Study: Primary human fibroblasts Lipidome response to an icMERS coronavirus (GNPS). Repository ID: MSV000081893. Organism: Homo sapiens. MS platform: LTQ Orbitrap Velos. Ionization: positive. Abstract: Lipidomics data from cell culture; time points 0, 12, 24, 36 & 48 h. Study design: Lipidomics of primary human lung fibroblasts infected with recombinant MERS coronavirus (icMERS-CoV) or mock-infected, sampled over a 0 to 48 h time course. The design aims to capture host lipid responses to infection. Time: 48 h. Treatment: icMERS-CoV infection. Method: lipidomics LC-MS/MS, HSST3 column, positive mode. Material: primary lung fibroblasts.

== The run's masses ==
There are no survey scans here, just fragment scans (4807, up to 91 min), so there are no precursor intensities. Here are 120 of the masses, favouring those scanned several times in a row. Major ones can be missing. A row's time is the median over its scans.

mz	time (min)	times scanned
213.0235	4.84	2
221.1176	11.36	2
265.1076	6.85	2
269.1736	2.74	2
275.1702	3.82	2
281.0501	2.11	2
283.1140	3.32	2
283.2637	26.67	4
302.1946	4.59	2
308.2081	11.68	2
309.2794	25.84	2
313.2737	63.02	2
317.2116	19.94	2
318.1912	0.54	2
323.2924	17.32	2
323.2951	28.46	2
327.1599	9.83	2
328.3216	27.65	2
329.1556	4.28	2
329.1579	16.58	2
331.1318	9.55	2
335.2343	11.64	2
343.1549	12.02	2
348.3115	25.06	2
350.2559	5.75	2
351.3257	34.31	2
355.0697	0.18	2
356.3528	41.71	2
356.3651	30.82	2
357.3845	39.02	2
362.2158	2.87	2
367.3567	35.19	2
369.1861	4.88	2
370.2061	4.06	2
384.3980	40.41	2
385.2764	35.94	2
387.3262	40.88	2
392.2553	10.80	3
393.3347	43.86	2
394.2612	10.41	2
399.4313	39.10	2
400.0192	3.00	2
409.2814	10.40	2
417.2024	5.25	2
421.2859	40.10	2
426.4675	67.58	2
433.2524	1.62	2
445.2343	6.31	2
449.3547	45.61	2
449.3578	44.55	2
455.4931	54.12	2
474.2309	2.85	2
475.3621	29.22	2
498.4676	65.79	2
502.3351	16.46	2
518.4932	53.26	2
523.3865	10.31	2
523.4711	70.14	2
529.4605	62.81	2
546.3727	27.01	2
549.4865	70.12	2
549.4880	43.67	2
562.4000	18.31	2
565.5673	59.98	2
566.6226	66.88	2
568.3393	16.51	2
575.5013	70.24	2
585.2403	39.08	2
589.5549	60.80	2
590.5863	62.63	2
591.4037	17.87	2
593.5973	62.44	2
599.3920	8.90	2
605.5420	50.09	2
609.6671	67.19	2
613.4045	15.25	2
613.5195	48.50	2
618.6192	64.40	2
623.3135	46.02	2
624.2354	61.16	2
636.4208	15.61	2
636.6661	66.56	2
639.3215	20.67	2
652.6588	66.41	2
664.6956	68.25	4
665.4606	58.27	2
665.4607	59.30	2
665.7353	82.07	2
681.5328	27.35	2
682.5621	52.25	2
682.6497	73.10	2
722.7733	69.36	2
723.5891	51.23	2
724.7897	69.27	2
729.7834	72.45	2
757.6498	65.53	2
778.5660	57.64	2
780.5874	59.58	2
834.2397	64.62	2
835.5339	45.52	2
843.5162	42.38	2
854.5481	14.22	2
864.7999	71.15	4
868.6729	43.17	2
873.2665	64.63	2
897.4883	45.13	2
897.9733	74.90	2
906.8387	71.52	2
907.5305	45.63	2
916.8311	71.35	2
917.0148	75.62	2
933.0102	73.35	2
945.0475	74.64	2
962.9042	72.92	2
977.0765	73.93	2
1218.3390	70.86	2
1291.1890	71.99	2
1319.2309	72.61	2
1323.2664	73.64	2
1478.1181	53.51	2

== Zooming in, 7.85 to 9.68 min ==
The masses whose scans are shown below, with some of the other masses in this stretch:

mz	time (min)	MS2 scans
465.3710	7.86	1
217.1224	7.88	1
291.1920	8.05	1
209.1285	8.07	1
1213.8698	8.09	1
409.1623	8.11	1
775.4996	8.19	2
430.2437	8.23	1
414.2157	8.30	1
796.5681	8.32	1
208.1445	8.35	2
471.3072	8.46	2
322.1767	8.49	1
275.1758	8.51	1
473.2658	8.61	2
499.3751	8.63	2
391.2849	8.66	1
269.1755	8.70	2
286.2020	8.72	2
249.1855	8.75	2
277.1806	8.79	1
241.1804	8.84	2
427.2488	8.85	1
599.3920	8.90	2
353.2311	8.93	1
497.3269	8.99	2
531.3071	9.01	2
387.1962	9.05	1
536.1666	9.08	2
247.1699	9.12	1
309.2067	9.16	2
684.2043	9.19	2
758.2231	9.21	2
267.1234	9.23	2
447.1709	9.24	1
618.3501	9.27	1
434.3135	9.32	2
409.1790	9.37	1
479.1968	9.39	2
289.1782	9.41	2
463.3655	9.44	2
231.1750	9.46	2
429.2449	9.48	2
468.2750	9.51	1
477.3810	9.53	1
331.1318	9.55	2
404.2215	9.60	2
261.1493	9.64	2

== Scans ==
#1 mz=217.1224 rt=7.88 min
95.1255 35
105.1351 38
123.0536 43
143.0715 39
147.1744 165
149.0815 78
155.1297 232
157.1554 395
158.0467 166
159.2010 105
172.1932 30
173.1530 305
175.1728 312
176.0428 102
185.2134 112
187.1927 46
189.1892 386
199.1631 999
Best ion formula, uncertain: C14H17O2+. A better scan would help confirm this. Some main peaks are unassigned, so the spectrum may be mixed.

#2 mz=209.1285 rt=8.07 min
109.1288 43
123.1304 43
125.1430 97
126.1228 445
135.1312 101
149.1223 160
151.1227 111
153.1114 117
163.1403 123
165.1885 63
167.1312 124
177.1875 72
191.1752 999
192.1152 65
The ion is C11H17N2O2+. A better scan would help confirm this. Some main peaks are unassigned, so the spectrum may be mixed.

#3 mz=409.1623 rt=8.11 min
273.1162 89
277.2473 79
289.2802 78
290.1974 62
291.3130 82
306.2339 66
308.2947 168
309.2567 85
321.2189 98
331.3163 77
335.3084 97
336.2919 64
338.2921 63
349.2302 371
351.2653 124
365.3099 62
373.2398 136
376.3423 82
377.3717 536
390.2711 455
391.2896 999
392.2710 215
Best ion formula, uncertain: C22H26NaO6+. This ion alone may not settle the call.

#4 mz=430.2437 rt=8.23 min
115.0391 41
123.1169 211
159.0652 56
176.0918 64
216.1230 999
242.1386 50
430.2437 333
Likely COC(=O)CCC(=O)OCCN1C(C)(C)CC(OC(=O)CCC(=O)OC)CC1(C)C (C21H35NO8, [M+H]+). Class: Carboxylic acids and derivatives.
Possible structures for C21H35NO8 [M+H]+ (probability): COC(=O)CCC(=O)OCCN1C(C)(C)CC(OC(=O)CCC(=O)OC)CC1(C)C (0.77) | not listed (0.23)
Peak formulas, by exact mass: 430.2437: C21H36NO8+ (precursor) | 242.1386: C12H20NO4+ | 216.1230: C10H18NO4+ | 176.0918: C7H14NO4+ | 159.0652: C7H11O4+ from *CCOC(=O)CCC(=O)OC | 123.1169: C9H15+ | 115.0391: C5H7O3+ from *C(=O)CCC(=O)OC

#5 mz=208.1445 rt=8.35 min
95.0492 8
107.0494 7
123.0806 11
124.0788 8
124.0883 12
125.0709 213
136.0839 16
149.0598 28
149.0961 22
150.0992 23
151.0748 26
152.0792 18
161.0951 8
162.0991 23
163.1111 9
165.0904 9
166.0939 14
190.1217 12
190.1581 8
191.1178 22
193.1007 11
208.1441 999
C11H18N3O+; most likely C11H17N3O as [M+H]+. No structure assigned.
Peak formulas, by exact mass: 208.1441: C11H18N3O+ (precursor) | 191.1178: C11H15N2O+ (NH3 lost) | 149.0961: C10H13O+ (CH5N3 lost) | 125.0709: C6H9N2O+ (C5H9N lost) | 123.0806: C8H11O+ (C3H7N3 lost)

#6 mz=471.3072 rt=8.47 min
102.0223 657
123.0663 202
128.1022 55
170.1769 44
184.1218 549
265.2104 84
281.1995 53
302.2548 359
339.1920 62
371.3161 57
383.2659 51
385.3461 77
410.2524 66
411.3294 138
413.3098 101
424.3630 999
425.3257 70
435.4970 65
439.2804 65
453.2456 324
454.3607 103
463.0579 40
C24H43N2O7+; most likely C24H42N2O7 as [M+H]+. No structure assigned. A better scan would help confirm this.
Peak formulas, by exact mass: 439.2804: C23H39N2O6+ (CH4O lost) | 410.2524: C22H36NO6+ (C2H7NO lost) | 371.3161: C22H43O4+ (C2N2O3 lost) | 339.1920: C17H27N2O5+ | 265.2104: C12H29N2O4+ | 123.0663: C4H11O4+

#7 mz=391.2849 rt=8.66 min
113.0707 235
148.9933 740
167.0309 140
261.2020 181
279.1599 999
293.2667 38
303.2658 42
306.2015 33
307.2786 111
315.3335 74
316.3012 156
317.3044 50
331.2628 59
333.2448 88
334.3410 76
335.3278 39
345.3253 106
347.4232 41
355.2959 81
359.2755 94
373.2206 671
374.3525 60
Best ion formula, uncertain: C24H39O4+.

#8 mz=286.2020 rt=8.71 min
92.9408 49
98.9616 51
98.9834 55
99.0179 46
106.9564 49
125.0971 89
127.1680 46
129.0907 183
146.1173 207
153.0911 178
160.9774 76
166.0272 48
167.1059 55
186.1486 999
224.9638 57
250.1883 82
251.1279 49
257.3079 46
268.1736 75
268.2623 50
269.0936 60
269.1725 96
The ion is C15H28NO4+.
Peak formulas, by exact mass: 186.1486: C10H20NO2+ | 167.1059: C10H15O2+ | 153.0911: C9H13O2+ | 146.1173: C7H16NO2+ | 129.0907: C7H13O2+ | 125.0971: C8H13O+

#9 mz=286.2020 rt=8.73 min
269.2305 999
The ion is C15H28NO4+. A better scan would help confirm this. Some main peaks are unassigned, so the spectrum may be mixed.

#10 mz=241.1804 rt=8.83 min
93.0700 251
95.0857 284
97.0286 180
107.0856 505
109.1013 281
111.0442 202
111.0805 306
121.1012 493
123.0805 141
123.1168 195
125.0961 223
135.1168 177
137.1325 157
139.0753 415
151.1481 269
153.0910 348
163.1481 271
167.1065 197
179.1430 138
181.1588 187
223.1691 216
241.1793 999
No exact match. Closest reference: 12-Hydroxy lauric acid, O=C(O)CCCCCCCCCCCO ([M+H-H2O]+ 199.1693), shifted by +42.0106 (+C2H2O). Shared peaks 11, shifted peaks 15. That gives C14H25O3+. The formula is firmer than the structure.
Peak formulas, by exact mass: 241.1793: C14H25O3+ (precursor) | 223.1691: C14H23O2+ (H2O lost) | 181.1588: C12H21O+ (C2H4O2 lost) | 179.1430: C12H19O+ (C2H6O2 lost) | 167.1065: C10H15O2+ (C4H10O lost) | 163.1481: C12H19+ (C2H6O3 lost) | 153.0910: C9H13O2+ (C5H12O lost) | 139.0753: C8H11O2+ | 137.1325: C10H17+ | 135.1168: C10H15+ | 125.0961: C8H13O+ | 123.1168: C9H15+ | 123.0805: C8H11O+ | 121.1012: C9H13+ | 111.0805: C7H11O+ | 109.1013: C8H13+ | 107.0856: C8H11+ | 95.0857: C7H11+ | 93.0700: C7H9+

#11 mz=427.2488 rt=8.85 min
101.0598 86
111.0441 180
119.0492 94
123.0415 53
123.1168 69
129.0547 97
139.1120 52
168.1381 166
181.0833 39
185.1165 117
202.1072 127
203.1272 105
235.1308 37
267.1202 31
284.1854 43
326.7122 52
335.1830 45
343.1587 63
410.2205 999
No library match. No formula scored well. Neutral losses: NH3 to 410.2205. By mass alone: 123.1168 C9H15+.

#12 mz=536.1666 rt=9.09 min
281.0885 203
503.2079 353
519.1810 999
Reads as siloxane background ion. A better scan would help confirm this.

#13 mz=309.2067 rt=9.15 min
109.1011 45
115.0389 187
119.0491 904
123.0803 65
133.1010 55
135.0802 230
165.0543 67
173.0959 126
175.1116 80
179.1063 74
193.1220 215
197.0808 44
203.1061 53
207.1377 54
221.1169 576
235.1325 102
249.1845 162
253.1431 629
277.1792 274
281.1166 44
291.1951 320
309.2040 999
The ion is C18H29O4+.
Peak formulas, by exact mass: 309.2040: C18H29O4+ (precursor) | 291.1951: C18H27O3+ (H2O lost) | 277.1792: C17H25O3+ (CH4O lost) | 253.1431: C14H21O4+ (C4H8 lost) | 249.1845: C16H25O2+ (C2H4O2 lost) | 235.1325: C14H19O3+ (C4H10O lost) | 221.1169: C13H17O3+ (C5H12O lost) | 207.1377: C13H19O2+ | 197.0808: C10H13O4+ | 193.1220: C12H17O2+ | 179.1063: C11H15O2+ | 175.1116: C12H15O+ | 165.0543: C9H9O3+ | 135.0802: C9H11O+ | 133.1010: C10H13+ | 123.0803: C8H11O+ | 119.0491: C8H7O+ | 115.0389: C5H7O3+ | 109.1011: C8H13+

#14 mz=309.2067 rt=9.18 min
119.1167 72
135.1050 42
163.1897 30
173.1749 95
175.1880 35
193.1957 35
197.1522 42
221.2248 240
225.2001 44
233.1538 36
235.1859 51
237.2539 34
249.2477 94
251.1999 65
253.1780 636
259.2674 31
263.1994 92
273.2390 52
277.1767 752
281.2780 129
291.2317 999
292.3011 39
The ion is C18H29O4+. A better scan would help confirm this. Some main peaks are unassigned, so the spectrum may be mixed.

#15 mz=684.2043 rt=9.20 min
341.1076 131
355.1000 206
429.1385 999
Reads as siloxane background ion. A better scan would help confirm this.

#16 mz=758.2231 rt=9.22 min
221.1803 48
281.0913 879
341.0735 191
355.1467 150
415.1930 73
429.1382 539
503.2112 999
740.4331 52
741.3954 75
Reads as siloxane background ion. A better scan would help confirm this.

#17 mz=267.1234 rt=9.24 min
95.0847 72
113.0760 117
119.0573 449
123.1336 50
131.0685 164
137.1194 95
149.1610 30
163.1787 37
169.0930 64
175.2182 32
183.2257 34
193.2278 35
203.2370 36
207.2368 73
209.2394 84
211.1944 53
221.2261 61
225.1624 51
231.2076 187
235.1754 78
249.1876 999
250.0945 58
Best ion formula, uncertain: C14H19O5+. A better scan would help confirm this. Some main peaks are unassigned, so the spectrum may be mixed.

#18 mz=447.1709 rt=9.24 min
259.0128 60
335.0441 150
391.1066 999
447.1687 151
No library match. Candidate ion formulas, none certain: C29H23N2O3+, score 0.12. Neutral losses: C4H8 to 391.1066.

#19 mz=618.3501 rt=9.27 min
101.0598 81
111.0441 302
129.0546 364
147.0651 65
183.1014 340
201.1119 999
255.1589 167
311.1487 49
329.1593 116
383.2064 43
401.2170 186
Likely (AA-BD)3 cyclic, O=C1CCCCC(=O)OCCCCOC(=O)CCCCC(=O)OCCCCOC(=O)CCCCC(=O)OCCCCO1 (C30H48O12, [M+NH4]+). Class: Carboxylic acids and derivatives.
Possible structures for C30H48O12 [M+NH4]+ (probability): (AA-BD)3 cyclic, O=C1CCCCC(=O)OCCCCOC(=O)CCCCC(=O)OCCCCOC(=O)CCCCC(=O)OCCCCO1 (0.82) | not listed (0.18)
Peak formulas, by exact mass: 401.2170: C20H33O8+ | 383.2064: C20H31O7+ | 329.1593: C16H25O7+ | 311.1487: C16H23O6+ | 255.1589: C14H23O4+ | 201.1119: C10H17O4+ | 183.1014: C10H15O3+ | 147.0651: C6H11O4+ | 129.0546: C6H9O3+ | 111.0441: C6H7O2+ | 101.0598: C5H9O2+

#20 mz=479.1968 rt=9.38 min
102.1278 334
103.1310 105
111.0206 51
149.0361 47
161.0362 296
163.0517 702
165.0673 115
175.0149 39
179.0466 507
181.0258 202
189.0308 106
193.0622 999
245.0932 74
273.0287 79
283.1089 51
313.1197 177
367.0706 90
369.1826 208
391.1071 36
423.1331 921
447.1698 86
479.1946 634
Best ion formula, uncertain: C21H37O8P2+.
Peak formulas, by exact mass: 479.1946: C21H37O8P2+ (precursor) | 447.1698: C20H33O7P2+ (CH4O lost) | 423.1331: C17H29O8P2+ (C4H8 lost) | 369.1826: C19H30O5P+ | 367.0706: C13H21O8P2+ | 313.1197: C15H22O5P+ | 283.1089: C14H20O4P+ | 273.0287: C7H15O7P2+ | 245.0932: C11H18O4P+ | 193.0622: C7H14O4P+ | 189.0308: C7H10O4P+ | 181.0258: C5H10O5P+ | 179.0466: C6H12O4P+ | 165.0673: C6H14O3P+ | 163.0517: C6H12O3P+ | 161.0362: C6H10O3P+ | 149.0361: C5H10O3P+ | 111.0206: C2H8O3P+

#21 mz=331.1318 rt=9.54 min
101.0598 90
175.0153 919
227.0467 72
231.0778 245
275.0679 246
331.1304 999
Best ion formula, uncertain: C15H24O6P+.
Possible structures for C15H23O6P [M+H]+ (probability): CCCCOP(=O)(OCC1(CO)COC1)Oc1ccccc1 (in silico) (0.15) | not listed (0.85)
Peak formulas, by exact mass: 331.1304: C15H24O6P+ (precursor) | 275.0679: C11H16O6P+ (C4H8 lost) | 231.0778: C10H16O4P+ | 227.0467: C10H12O4P+ | 175.0153: C6H8O4P+ | 101.0598: C5H9O2+

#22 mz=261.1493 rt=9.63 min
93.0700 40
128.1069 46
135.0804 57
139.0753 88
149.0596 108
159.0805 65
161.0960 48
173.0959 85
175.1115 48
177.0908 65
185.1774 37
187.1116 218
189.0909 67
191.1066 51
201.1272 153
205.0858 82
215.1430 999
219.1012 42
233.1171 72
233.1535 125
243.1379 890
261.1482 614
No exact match. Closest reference: parthenolide, C=C1C(=O)OC2C1CCC(C)=CCCC1(C)OC21 ([M+H-H2O]+ 231.1380), shifted by +30.0106 (+CH2O). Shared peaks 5, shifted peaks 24. Ion formula C16H21O3+. The link is tentative.
Peak formulas, by exact mass: 261.1482: C16H21O3+ (precursor) | 243.1379: C16H19O2+ (H2O lost) | 233.1535: C15H21O2+ (CO lost) | 233.1171: C14H17O3+ (C2H4 lost) | 219.1012: C13H15O3+ (C3H6 lost) | 215.1430: C15H19O+ (CH2O2 lost) | 205.0858: C12H13O3+ (C4H8 lost) | 201.1272: C14H17O+ (C2H4O2 lost) | 191.1066: C12H15O2+ (C4H6O lost) | 189.0909: C12H13O2+ (C4H8O lost) | 187.1116: C13H15O+ (C3H6O2 lost) | 177.0908: C11H13O2+ (C5H8O lost) | 175.1115: C12H15O+ (C4H6O2 lost) | 173.0959: C12H13O+ (C4H8O2 lost) | 161.0960: C11H13O+ | 159.0805: C11H11O+ | 149.0596: C9H9O2+ | 135.0804: C9H11O+ | 93.0700: C7H9+

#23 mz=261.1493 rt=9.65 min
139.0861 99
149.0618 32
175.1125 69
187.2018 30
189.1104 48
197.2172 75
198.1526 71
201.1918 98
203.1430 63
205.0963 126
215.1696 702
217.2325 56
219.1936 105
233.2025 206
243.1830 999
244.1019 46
The ion is C16H21O3+. A better scan would help confirm this. Some main peaks are unassigned, so the spectrum may be mixed.

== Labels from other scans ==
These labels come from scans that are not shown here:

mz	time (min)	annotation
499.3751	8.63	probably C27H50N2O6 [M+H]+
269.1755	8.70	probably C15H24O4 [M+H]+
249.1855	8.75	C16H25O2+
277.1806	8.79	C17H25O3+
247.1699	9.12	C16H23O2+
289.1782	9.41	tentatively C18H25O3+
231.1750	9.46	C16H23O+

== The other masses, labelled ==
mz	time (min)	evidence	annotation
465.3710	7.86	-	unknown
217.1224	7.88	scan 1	tentatively C14H17O2+ (the spectrum may be mixed)
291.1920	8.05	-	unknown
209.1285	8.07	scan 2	probably C11H17N2O2+ (the spectrum may be mixed)
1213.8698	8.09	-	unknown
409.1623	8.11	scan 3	tentatively C22H26NaO6+
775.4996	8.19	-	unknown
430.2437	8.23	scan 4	likely COC(=O)CCC(=O)OCCN1C(C)(C)CC(OC(=O)CCC(=O)OC)CC1(C)C, C21H35NO8 [M+H]+, usually a lab contaminant
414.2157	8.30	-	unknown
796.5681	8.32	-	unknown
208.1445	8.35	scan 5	probably C11H17N3O [M+H]+
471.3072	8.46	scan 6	probably C24H42N2O7 [M+H]+
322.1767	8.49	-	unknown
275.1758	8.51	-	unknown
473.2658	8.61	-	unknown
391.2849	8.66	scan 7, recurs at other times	tentatively C24H39O4+ (perhaps background, or a peak's tail)
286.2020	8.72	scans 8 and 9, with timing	probably [M+NH4]+ of the molecule that gives 269.1755 (C15H24O4)
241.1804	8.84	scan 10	C14H25O3+
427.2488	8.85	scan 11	unknown
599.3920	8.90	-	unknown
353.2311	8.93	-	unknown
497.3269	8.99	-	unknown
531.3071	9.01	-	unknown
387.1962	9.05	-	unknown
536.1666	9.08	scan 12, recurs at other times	probably a siloxane background ion (perhaps background, or a peak's tail)
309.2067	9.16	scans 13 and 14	C18H29O4+
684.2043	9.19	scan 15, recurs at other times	probably a siloxane background ion (perhaps background, or a peak's tail)
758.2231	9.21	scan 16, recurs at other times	probably a siloxane background ion (perhaps background, or a peak's tail)
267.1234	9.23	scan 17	tentatively C14H19O5+ (the spectrum may be mixed)
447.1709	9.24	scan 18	unknown
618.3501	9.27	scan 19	likely (AA-BD)3 cyclic, C30H48O12 [M+NH4]+, usually a lab contaminant
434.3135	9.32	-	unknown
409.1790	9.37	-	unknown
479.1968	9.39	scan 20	tentatively C21H37O8P2+
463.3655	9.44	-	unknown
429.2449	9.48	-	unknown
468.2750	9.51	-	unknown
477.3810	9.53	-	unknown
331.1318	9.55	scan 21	tentatively C15H24O6P+
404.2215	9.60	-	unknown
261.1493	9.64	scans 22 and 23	C16H21O3+

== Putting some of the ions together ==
- At 8.70 min, 2 masses probably come from one molecule, C15H24O4: 269.1755 [M+H]+ and 286.2020 [M+NH4]+.